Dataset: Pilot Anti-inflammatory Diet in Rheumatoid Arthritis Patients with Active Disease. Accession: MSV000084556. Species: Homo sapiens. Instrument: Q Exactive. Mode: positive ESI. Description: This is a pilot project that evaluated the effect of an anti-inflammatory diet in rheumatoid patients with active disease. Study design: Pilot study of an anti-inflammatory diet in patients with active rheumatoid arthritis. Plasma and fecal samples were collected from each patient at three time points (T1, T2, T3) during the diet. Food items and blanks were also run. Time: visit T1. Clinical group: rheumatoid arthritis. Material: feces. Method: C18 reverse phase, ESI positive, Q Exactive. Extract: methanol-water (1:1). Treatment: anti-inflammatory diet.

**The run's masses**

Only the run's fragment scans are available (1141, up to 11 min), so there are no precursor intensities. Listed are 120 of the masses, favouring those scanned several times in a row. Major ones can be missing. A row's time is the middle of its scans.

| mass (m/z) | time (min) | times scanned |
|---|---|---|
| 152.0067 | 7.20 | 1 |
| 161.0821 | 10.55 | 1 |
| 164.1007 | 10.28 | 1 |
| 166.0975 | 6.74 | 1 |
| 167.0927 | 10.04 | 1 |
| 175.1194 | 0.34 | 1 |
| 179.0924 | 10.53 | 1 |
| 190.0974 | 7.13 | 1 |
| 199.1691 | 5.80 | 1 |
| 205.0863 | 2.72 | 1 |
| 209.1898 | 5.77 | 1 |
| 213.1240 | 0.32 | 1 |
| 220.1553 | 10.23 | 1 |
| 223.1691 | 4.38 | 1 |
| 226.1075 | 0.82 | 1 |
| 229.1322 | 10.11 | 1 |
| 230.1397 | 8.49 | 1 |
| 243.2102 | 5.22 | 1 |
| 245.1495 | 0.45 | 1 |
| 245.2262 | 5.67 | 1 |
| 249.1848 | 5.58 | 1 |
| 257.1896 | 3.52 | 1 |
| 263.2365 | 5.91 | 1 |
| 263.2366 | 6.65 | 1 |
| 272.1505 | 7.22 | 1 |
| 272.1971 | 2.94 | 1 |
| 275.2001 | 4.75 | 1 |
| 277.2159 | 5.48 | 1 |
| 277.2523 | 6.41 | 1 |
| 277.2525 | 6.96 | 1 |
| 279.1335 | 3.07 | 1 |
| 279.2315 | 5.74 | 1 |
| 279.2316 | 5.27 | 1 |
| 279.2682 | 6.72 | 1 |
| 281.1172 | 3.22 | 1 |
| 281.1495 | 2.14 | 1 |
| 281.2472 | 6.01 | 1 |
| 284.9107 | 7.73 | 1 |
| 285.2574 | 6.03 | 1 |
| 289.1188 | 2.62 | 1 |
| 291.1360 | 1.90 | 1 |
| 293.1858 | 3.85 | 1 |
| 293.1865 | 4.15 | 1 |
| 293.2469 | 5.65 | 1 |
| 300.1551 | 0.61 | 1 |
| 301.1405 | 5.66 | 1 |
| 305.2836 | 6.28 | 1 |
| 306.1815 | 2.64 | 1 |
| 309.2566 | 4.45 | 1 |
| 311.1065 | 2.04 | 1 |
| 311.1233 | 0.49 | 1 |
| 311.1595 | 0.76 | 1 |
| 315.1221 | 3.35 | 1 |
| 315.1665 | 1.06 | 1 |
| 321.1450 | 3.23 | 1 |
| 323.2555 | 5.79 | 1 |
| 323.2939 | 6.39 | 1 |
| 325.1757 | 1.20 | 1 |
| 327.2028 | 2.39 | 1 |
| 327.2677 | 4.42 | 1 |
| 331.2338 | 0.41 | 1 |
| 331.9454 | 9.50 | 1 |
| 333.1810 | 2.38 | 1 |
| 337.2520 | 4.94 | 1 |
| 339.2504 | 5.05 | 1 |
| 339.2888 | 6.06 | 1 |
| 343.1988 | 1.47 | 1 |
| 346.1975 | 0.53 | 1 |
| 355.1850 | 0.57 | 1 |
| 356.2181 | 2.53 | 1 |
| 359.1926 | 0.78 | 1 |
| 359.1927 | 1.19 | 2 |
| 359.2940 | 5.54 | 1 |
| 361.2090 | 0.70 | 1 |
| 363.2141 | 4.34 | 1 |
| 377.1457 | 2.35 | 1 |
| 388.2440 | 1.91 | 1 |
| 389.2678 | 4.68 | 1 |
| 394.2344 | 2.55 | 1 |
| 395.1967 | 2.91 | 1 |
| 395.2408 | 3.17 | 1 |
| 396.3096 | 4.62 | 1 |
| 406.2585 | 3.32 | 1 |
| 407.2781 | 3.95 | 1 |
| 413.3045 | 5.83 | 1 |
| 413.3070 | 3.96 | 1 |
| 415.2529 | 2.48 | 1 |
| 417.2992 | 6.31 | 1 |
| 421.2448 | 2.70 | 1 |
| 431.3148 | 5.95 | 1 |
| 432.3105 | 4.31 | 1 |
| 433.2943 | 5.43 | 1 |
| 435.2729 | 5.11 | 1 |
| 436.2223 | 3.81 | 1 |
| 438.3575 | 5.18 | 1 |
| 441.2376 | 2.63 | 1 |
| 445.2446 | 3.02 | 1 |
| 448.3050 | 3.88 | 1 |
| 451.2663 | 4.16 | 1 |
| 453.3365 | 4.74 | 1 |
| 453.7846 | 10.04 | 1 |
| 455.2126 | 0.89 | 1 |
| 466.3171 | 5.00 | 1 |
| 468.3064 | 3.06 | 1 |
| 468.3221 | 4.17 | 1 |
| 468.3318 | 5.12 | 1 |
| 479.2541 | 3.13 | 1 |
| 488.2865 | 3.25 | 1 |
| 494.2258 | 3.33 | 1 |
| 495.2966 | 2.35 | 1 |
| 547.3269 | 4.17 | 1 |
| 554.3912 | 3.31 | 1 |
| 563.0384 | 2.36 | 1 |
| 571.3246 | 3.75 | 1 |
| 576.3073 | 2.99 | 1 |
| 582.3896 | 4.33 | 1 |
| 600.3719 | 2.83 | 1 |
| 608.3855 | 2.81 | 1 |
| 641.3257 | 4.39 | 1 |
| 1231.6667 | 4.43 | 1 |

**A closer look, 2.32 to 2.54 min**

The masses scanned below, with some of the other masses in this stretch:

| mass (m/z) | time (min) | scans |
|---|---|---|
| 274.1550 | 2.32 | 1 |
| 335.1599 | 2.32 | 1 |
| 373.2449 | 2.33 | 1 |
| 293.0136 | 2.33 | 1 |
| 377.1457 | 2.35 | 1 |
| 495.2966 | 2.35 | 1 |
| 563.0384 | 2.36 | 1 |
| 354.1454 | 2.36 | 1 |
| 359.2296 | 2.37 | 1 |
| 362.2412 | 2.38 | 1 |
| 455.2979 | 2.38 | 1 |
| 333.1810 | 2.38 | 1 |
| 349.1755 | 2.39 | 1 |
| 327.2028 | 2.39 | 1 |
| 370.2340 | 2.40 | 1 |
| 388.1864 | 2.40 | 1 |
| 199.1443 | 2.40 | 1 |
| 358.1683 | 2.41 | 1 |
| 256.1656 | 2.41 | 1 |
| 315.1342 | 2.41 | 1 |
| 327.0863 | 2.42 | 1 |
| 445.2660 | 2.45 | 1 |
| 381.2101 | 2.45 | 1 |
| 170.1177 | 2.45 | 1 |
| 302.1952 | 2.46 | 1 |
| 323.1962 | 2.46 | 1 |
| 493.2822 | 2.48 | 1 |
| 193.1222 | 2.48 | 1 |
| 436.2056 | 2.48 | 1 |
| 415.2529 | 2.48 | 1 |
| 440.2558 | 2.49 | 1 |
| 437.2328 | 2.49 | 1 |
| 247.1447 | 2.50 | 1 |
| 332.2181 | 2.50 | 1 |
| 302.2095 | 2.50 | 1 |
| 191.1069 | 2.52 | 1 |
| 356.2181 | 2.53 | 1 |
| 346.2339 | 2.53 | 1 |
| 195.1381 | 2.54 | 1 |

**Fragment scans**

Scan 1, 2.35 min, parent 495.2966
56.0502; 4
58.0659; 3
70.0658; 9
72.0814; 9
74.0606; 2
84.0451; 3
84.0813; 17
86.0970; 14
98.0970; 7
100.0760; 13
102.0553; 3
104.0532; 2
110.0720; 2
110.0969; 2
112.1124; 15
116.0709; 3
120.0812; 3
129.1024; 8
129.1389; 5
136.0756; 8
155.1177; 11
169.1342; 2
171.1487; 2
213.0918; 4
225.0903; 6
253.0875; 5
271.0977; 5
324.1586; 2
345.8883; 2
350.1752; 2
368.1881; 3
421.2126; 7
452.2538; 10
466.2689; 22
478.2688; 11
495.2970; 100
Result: Ion C28H39N4O4+, likely [M+H]+ of C28H38N4O4; structure open.
Assigned peaks: 56.0502 C3H6N+; 58.0659 C3H8N+; 70.0658 C4H8N+; 72.0814 C4H10N+; 74.0606 C3H8NO+; 84.0451 C4H6NO+; 84.0813 C5H10N+; 86.0970 C5H12N+; 98.0970 C6H12N+; 100.0760 C5H10NO+; 102.0553 C4H8NO2+; 110.0720 C5H8N3+; 110.0969 C7H12N+; 112.1124 C7H14N+; 116.0709 C5H10NO2+; 120.0812 C8H10N+; 129.1024 C6H13N2O+; 129.1389 C7H17N2+; 136.0756 C8H10NO+; 155.1177 C8H15N2O+; 169.1342 C9H17N2O+; 171.1487 C9H19N2O+; 213.0918 C14H13O2+; 225.0903 C13H11N3O+•; 350.1752 C22H24NO3+ (loss of C6H15N3O); 368.1881 C25H24N2O+•; 421.2126 C25H29N2O4+ (loss of C3H10N2); 452.2538 C26H34N3O4+ (loss of C2H5N); 466.2689 C27H36N3O4+ (loss of CH3N); 478.2688 C28H36N3O4+ (loss of NH3); 495.2970 C28H39N4O4+ precursor
Candidates for C28H38N4O4 [M+H]+, with the chance of each: O=C1CC2NCCCNCCCCN(CCCN1)C(=O)CCc1ccc(O)c(c1)Oc1ccc2cc1 (in silico) 0.17; something else 0.83

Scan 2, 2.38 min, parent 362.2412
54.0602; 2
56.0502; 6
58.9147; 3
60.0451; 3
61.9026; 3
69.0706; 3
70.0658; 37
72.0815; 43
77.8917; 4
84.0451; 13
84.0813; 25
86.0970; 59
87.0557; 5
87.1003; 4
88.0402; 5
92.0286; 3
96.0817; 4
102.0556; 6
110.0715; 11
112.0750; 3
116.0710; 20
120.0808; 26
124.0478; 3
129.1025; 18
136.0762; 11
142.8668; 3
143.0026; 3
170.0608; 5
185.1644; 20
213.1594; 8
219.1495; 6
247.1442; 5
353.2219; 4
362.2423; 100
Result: Ion formula probably C18H33N3NaO3+. Another ion of the same compound would help confirm this.
Assigned peaks: 56.0502 C3H6N+; 60.0451 C2H6NO+; 69.0706 C5H9+; 70.0658 C4H8N+; 72.0815 C4H10N+; 84.0451 C4H6NO+; 84.0813 C5H10N+; 86.0970 C5H12N+; 87.0557 C3H7N2O+; 88.0402 C3H6NO2+; 96.0817 C6H10N+; 102.0556 C4H8NO2+; 110.0715 C5H8N3+; 116.0710 C5H10NO2+; 120.0808 C8H10N+; 124.0478 C3H7N3NaO+; 129.1025 C6H13N2O+; 136.0762 C8H10NO+; 170.0608 C11H8NO+; 185.1644 C10H21N2O+ (loss of C8H12NNaO2); 213.1594 C11H21N2O2+ (loss of C7H12NNaO); 219.1495 C13H19N2O+; 362.2423 C18H33N3NaO3+ precursor

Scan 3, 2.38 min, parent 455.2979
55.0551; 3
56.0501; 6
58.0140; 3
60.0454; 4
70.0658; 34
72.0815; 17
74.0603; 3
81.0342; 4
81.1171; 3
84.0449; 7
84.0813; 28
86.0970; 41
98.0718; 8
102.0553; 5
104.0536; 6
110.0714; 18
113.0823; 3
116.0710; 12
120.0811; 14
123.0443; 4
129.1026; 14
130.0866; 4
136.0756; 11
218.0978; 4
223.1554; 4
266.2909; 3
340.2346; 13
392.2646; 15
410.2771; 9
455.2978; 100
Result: Mass differences fit CH3NO to 410.2771. Low-mass fragments fit 130.0866 C6H12NO2+, 129.1026 C6H13N2O+, 123.0443 C7H7O2+, 120.0811 C8H10N+, 116.0710 C5H10NO2+, 113.0823 C4H9N4+, 110.0714 C5H8N3+, 102.0553 C4H8NO2+, 86.0970 C5H12N+, 84.0813 C5H10N+, 84.0449 C4H6NO+, 81.0342 C5H5O+, 74.0603 C3H8NO+, 72.0815 C4H10N+, 70.0658 C4H8N+, 56.0501 C3H6N+.

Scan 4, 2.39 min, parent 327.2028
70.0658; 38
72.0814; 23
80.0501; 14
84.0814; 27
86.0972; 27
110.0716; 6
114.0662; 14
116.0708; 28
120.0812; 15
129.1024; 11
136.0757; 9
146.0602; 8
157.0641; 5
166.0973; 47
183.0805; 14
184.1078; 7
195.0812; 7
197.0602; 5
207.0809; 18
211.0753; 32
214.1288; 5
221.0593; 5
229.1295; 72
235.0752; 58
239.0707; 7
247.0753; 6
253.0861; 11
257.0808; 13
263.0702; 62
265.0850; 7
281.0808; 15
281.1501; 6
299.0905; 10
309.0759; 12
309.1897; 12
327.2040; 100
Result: Ion C15H27N4O4+, likely [M+H]+ of C15H26N4O4; structure open. This scan alone may not settle the call.
Assigned peaks: 70.0658 C4H8N+; 72.0814 C4H10N+; 80.0501 C5H6N+; 84.0814 C5H10N+; 86.0972 C5H12N+; 110.0716 C5H8N3+; 114.0662 C4H8N3O+; 116.0708 C5H10NO2+; 120.0812 C8H10N+; 129.1024 C6H13N2O+ (loss of C9H14N2O3); 136.0757 C8H10NO+ (loss of C7H17N3O3); 146.0602 C9H8NO+; 166.0973 C8H12N3O+ (loss of C7H15NO3); 183.0805 C13H11O+; 184.1078 C8H14N3O2+ (loss of C7H13NO2); 229.1295 C9H17N4O3+ (loss of C6H10O); 281.1501 C14H21N2O4+ (loss of CH6N2); 327.2040 C15H27N4O4+ precursor

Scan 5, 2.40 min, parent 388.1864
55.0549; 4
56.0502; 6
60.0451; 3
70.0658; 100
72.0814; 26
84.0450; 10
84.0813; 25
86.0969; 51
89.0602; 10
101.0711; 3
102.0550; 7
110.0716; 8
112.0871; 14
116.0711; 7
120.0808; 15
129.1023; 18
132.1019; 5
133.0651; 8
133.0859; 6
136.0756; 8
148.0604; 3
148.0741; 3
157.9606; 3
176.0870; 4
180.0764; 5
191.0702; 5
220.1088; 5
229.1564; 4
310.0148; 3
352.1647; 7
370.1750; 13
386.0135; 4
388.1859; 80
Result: Ranked ion formulas (unconfirmed): C20H26N3O5+, score 0.90. The first would be C20H25N3O5 as [M+H]+. If C20H26N3O5+: fragments: 370.1750 C20H24N3O4+, 352.1647 C20H22N3O3+, 220.1088 C11H14N3O2+, 191.0702 C11H11O3+, 180.0764 C8H10N3O2+, 136.0756 C8H10NO+, 133.0651 C9H9O+, 132.1019 C6H14NO2+, 129.1023 C6H13N2O+, 120.0808 C8H10N+, 116.0711 C5H10NO2+, 112.0871 C5H10N3+, 110.0716 C5H8N3+, 102.0550 C4H8NO2+, 86.0969 C5H12N+, 84.0813 C5H10N+, 84.0450 C4H6NO+, 72.0814 C4H10N+, 70.0658 C4H8N+, 56.0502 C3H6N+, 55.0549 C4H7+.

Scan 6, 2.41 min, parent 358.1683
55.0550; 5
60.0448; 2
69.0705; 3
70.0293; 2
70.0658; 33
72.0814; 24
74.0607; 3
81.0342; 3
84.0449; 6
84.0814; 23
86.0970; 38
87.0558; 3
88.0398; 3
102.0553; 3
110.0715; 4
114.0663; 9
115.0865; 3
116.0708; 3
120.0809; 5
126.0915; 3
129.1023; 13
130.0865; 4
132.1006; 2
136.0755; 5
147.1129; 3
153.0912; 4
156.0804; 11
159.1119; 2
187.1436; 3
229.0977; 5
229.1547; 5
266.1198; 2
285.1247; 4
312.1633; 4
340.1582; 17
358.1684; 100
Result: Mass differences fit H2O to 340.1582, CH2O2 to 312.1633. Low-mass fragments fit 156.0804 C11H10N+, 147.1129 C6H15N2O2+, 130.0865 C6H12NO2+, 129.1023 C6H13N2O+, 126.0915 C7H12NO+, 120.0809 C8H10N+, 116.0708 C5H10NO2+, 115.0865 C5H11N2O+, 114.0663 C4H8N3O+, 110.0715 C5H8N3+, 102.0553 C4H8NO2+, 88.0398 C3H6NO2+, 87.0558 C3H7N2O+, 86.0970 C5H12N+, 84.0814 C5H10N+, 84.0449 C4H6NO+, 81.0342 C5H5O+, 74.0607 C3H8NO+, 72.0814 C4H10N+, 70.0658 C4H8N+, 70.0293 C3H4NO+, 69.0705 C5H9+, 60.0448 C2H6NO+, 55.0550 C4H7+.

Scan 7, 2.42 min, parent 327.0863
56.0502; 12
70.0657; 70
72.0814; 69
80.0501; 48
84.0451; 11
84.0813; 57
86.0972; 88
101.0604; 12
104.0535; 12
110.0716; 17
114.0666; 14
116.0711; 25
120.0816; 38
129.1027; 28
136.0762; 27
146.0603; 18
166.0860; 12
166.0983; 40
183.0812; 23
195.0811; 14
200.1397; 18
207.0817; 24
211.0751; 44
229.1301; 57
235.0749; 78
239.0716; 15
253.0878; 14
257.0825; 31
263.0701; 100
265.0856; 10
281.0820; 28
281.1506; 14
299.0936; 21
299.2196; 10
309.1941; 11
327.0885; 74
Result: Mass differences fit CH2O2 to 281.0820, CH2O2 + H2O to 263.0701, C2H2O3 to 253.0878. Low-mass fragments fit 136.0762 C8H10NO+, 129.1027 C6H13N2O+, 120.0816 C8H10N+, 116.0711 C5H10NO2+, 114.0666 C4H8N3O+, 110.0716 C5H8N3+, 101.0604 C5H9O2+, 86.0972 C5H12N+, 84.0813 C5H10N+, 84.0451 C4H6NO+, 80.0501 C5H6N+, 72.0814 C4H10N+, 70.0657 C4H8N+, 56.0502 C3H6N+.

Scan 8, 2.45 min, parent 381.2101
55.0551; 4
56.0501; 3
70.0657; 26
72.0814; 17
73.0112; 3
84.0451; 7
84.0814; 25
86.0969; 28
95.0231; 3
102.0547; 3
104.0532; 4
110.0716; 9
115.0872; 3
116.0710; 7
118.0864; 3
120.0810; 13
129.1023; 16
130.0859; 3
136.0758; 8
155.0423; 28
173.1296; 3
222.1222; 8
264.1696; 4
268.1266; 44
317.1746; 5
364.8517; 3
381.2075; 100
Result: Low-mass fragments fit 136.0758 C8H10NO+, 129.1023 C6H13N2O+, 120.0810 C8H10N+, 118.0864 C5H12NO2+, 116.0710 C5H10NO2+, 115.0872 C5H11N2O+, 110.0716 C5H8N3+, 102.0547 C4H8NO2+, 86.0969 C5H12N+, 84.0814 C5H10N+, 84.0451 C4H6NO+, 72.0814 C4H10N+, 70.0657 C4H8N+, 56.0501 C3H6N+.

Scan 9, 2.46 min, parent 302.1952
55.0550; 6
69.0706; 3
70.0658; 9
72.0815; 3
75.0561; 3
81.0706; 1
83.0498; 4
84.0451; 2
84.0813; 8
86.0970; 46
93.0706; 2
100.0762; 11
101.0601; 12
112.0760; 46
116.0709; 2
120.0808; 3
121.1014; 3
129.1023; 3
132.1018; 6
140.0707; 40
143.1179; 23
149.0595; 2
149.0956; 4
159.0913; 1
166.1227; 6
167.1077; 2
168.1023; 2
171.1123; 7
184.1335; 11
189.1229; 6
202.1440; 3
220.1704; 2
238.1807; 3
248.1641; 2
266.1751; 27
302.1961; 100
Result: Ion C15H28NO5+, likely [M+H]+ of C15H27NO5; structure open. This scan alone may not settle the call.
Assigned peaks: 55.0550 C4H7+; 69.0706 C5H9+; 70.0658 C4H8N+; 72.0815 C4H10N+; 83.0498 C5H7O+; 84.0451 C4H6NO+; 84.0813 C5H10N+; 86.0970 C5H12N+; 93.0706 C7H9+; 100.0762 C5H10NO+; 101.0601 C5H9O2+; 112.0760 C6H10NO+ (loss of C9H18O4); 116.0709 C5H10NO2+ (loss of C10H18O3); 120.0808 C8H10N+; 121.1014 C9H13+ (loss of C6H15NO5); 132.1018 C6H14NO2+ (loss of C9H14O3); 140.0707 C7H10NO2+ (loss of C8H18O3); 149.0595 C9H9O2+; 149.0956 C10H13O+; 166.1227 C10H16NO+ (loss of C5H12O4); 168.1023 C9H14NO2+ (loss of C6H14O3); 184.1335 C10H18NO2+ (loss of C5H10O3); 202.1440 C10H20NO3+ (loss of C5H8O2); 238.1807 C14H24NO2+ (loss of CH2O2 + H2O); 248.1641 C15H22NO2+ (loss of 3 H2O); 266.1751 C15H24NO3+ (loss of 2 H2O); 302.1961 C15H28NO5+ precursor

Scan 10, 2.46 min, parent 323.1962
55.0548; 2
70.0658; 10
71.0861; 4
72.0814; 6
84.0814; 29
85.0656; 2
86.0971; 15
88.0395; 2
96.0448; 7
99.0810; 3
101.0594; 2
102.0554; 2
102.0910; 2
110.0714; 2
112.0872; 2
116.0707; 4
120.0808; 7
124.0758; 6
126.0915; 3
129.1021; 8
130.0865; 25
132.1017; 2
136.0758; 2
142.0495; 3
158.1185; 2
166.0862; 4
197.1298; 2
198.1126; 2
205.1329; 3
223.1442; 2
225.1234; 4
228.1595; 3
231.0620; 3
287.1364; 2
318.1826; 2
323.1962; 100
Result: Ion formula probably C17H27N2O4+. Another ion of the same compound would help confirm this.
Assigned peaks: 55.0548 C4H7+; 70.0658 C4H8N+; 71.0861 C5H11+; 72.0814 C4H10N+; 84.0814 C5H10N+; 85.0656 C5H9O+; 86.0971 C5H12N+; 88.0395 C3H6NO2+; 96.0448 C5H6NO+; 99.0810 C6H11O+; 101.0594 C5H9O2+; 102.0554 C4H8NO2+; 102.0910 C5H12NO+; 116.0707 C5H10NO2+; 120.0808 C8H10N+; 124.0758 C7H10NO+ (loss of C10H17NO3); 126.0915 C7H12NO+ (loss of C10H15NO3); 129.1021 C6H13N2O+ (loss of C11H14O3); 130.0865 C6H12NO2+ (loss of C11H15NO2); 132.1017 C6H14NO2+ (loss of C11H13NO2); 136.0758 C8H10NO+ (loss of C9H17NO3); 142.0495 C6H8NO3+ (loss of C11H19NO); 158.1185 C8H16NO2+ (loss of C9H11NO2); 166.0862 C9H12NO2+ (loss of C8H15NO2); 197.1298 C10H17N2O2+ (loss of C7H10O2); 198.1126 C10H16NO3+ (loss of C7H11NO); 205.1329 C12H17N2O+ (loss of C5H10O3); 223.1442 C12H19N2O2+ (loss of C5H8O2); 225.1234 C11H17N2O3+ (loss of C6H10O); 228.1595 C12H22NO3+ (loss of C5H5NO); 323.1962 C17H27N2O4+ precursor

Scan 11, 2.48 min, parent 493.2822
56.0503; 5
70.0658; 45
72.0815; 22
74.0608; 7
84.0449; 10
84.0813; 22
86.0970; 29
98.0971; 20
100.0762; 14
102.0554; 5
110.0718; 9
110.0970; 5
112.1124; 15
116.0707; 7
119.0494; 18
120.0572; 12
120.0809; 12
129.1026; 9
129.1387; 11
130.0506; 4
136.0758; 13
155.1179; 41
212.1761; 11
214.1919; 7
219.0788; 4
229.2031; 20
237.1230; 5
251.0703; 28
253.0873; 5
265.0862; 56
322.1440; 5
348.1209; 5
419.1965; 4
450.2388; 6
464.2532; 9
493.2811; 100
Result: Ion formula probably C28H37N4O4+.
Assigned peaks: 56.0503 C3H6N+; 70.0658 C4H8N+; 72.0815 C4H10N+; 74.0608 C3H8NO+; 84.0449 C4H6NO+; 84.0813 C5H10N+; 86.0970 C5H12N+; 98.0971 C6H12N+; 100.0762 C5H10NO+; 102.0554 C4H8NO2+; 110.0718 C5H8N3+; 110.0970 C7H12N+; 112.1124 C7H14N+; 116.0707 C5H10NO2+; 119.0494 C8H7O+; 120.0572 C8H8O+•; 120.0809 C8H10N+; 129.1026 C6H13N2O+; 129.1387 C7H17N2+; 130.0506 C5H8NO3+; 136.0758 C8H10NO+; 155.1179 C8H15N2O+; 212.1761 C11H22N3O+; 214.1919 C11H24N3O+; 229.2031 C11H25N4O+; 237.1230 C12H17N2O3+; 251.0703 C16H11O3+; 253.0873 C16H13O3+; 265.0862 C17H13O3+; 322.1440 C20H20NO3+ (loss of C8H17N3O); 419.1965 C25H27N2O4+ (loss of C3H10N2); 450.2388 C26H32N3O4+ (loss of C2H5N); 464.2532 C27H34N3O4+ (loss of CH3N); 493.2811 C28H37N4O4+ precursor
Candidates for C28H36N4O4 [M+H]+, with the chance of each: O=C1C2c3cc(ccc3OC2c2ccc(O)cc2)C2CC(O)=NCCCN1CCCCNCCCN2 0.21; something else 0.79

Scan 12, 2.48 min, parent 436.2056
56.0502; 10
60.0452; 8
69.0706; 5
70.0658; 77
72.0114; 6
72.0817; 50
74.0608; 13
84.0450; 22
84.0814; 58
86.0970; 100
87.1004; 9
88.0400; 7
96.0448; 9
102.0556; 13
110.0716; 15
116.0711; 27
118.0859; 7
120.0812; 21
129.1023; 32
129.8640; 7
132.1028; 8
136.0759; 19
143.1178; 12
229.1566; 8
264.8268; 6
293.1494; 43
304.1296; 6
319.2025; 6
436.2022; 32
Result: Low-mass fragments fit 136.0759 C8H10NO+, 132.1028 C6H14NO2+, 129.1023 C6H13N2O+, 120.0812 C8H10N+, 118.0859 C5H12NO2+, 116.0711 C5H10NO2+, 110.0716 C5H8N3+, 102.0556 C4H8NO2+, 96.0448 C5H6NO+, 88.0400 C3H6NO2+, 86.0970 C5H12N+, 84.0814 C5H10N+, 84.0450 C4H6NO+, 74.0608 C3H8NO+, 70.0658 C4H8N+, 69.0706 C5H9+, 60.0452 C2H6NO+, 56.0502 C3H6N+.

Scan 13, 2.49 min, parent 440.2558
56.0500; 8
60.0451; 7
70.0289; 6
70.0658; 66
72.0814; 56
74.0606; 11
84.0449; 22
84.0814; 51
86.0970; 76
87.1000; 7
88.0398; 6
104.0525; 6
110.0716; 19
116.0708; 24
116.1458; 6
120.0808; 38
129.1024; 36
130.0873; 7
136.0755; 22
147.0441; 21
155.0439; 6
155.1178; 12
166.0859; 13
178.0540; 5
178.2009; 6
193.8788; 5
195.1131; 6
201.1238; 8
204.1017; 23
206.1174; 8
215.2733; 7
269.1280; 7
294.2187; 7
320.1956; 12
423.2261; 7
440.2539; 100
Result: Ranked ion formulas (unconfirmed): C25H34N3O4+, score 0.20; C22H38N3O4S+, score 0.13. Low-mass fragments fit 129.1024 C6H13N2O+, 120.0808 C8H10N+, 116.0708 C5H10NO2+, 110.0716 C5H8N3+, 88.0398 C3H6NO2+, 86.0970 C5H12N+, 84.0814 C5H10N+, 84.0449 C4H6NO+, 74.0606 C3H8NO+, 72.0814 C4H10N+, 70.0658 C4H8N+, 70.0289 C3H4NO+, 60.0451 C2H6NO+, 56.0500 C3H6N+.

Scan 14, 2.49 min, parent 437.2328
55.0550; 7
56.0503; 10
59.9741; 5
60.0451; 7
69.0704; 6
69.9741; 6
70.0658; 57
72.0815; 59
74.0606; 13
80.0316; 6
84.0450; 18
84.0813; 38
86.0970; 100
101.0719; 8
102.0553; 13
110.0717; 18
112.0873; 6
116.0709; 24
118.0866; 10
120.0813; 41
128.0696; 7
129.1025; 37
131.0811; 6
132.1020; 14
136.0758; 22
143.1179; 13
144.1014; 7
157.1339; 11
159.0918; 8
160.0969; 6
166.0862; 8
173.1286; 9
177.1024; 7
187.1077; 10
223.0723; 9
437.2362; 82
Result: Ranked ion formulas (unconfirmed): C20H33N6O3S+, score 0.08. Low-mass fragments fit 173.1286 C8H17N2O2+, 160.0969 C7H14NO3+, 159.0918 C10H11N2+, 157.1339 C8H17N2O+, 143.1179 C7H15N2O+, 136.0758 C8H10NO+, 132.1020 C6H14NO2+, 131.0811 C5H11N2O2+, 129.1025 C6H13N2O+, 120.0813 C8H10N+, 118.0866 C5H12NO2+, 116.0709 C5H10NO2+, 112.0873 C5H10N3+, 102.0553 C4H8NO2+, 86.0970 C5H12N+, 84.0813 C5H10N+, 84.0450 C4H6NO+, 74.0606 C3H8NO+, 72.0815 C4H10N+, 70.0658 C4H8N+, 69.0704 C5H9+, 60.0451 C2H6NO+, 55.0550 C4H7+.

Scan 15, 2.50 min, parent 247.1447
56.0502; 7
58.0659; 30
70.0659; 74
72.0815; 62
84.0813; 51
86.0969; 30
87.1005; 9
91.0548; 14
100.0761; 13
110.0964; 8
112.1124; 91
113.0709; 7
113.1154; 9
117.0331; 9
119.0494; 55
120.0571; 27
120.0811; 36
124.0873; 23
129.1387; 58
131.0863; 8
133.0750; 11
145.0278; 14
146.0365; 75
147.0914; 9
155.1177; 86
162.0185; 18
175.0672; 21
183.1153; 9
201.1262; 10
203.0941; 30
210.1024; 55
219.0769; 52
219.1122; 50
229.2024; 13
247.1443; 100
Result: Ranked ion formulas (unconfirmed): C14H19N2O2+, score 0.19. Low-mass fragments fit 147.0914 C9H11N2+, 131.0863 C10H11+, 124.0873 C6H10N3+, 120.0811 C8H10N+, 113.0709 C5H9N2O+, 112.1124 C7H14N+, 110.0964 C7H12N+, 100.0761 C5H10NO+, 91.0548 C7H7+, 86.0969 C5H12N+, 84.0813 C5H10N+, 72.0815 C4H10N+, 70.0659 C4H8N+, 58.0659 C3H8N+, 56.0502 C3H6N+.

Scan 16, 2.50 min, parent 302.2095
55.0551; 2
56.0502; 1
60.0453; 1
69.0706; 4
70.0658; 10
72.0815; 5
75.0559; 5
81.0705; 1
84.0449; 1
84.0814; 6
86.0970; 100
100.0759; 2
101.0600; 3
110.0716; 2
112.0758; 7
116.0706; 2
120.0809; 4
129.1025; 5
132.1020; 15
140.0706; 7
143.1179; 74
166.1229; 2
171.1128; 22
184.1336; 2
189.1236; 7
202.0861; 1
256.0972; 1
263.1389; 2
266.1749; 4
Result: Low-mass fragments fit 140.0706 C7H10NO2+, 132.1020 C6H14NO2+, 112.0758 C6H10NO+, 86.0970 C5H12N+, 84.0814 C5H10N+, 70.0658 C4H8N+.

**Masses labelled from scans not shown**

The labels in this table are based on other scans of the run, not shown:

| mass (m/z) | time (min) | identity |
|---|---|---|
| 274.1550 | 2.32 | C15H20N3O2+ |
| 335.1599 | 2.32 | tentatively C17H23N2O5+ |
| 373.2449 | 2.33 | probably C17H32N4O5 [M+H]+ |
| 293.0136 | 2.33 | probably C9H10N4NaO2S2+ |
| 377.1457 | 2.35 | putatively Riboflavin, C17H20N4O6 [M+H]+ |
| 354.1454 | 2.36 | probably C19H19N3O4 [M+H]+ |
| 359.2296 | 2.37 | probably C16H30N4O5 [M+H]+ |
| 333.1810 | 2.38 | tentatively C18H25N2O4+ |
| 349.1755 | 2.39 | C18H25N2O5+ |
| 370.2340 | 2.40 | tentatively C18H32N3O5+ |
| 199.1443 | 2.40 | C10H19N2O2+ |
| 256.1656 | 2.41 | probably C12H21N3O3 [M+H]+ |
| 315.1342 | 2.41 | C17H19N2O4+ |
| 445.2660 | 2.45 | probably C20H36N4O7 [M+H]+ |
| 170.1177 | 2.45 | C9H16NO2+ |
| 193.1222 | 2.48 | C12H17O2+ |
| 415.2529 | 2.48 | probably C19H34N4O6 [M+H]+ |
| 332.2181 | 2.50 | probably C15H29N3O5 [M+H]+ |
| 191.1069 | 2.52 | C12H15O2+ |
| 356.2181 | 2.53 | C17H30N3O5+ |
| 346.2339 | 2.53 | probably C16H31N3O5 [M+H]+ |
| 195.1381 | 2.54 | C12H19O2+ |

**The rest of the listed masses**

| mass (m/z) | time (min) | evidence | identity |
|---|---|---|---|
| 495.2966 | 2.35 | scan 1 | probably C28H38N4O4 [M+H]+ |
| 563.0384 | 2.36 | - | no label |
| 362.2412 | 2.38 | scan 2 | tentatively C18H33N3NaO3+ |
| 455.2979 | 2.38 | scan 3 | no label |
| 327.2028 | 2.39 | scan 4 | probably C15H26N4O4 [M+H]+ |
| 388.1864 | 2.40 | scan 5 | no label |
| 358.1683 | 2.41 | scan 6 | no label |
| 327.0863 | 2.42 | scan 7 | no label |
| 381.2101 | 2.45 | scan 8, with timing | probably [M+Na]+ of the molecule that gives 359.2296 (C16H30N4O5) |
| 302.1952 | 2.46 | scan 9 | probably C15H27NO5 [M+H]+ |
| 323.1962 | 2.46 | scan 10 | tentatively C17H27N2O4+ |
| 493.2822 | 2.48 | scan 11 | tentatively C28H37N4O4+ |
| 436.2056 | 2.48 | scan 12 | no label |
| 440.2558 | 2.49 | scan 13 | no label |
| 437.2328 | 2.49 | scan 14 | no label |
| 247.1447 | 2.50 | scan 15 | no label |
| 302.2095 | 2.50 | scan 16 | no label |

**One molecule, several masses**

- At 2.37 min, 2 masses probably come from one molecule, C16H30N4O5: 359.2296 [M+H]+ and 381.2101 [M+Na]+.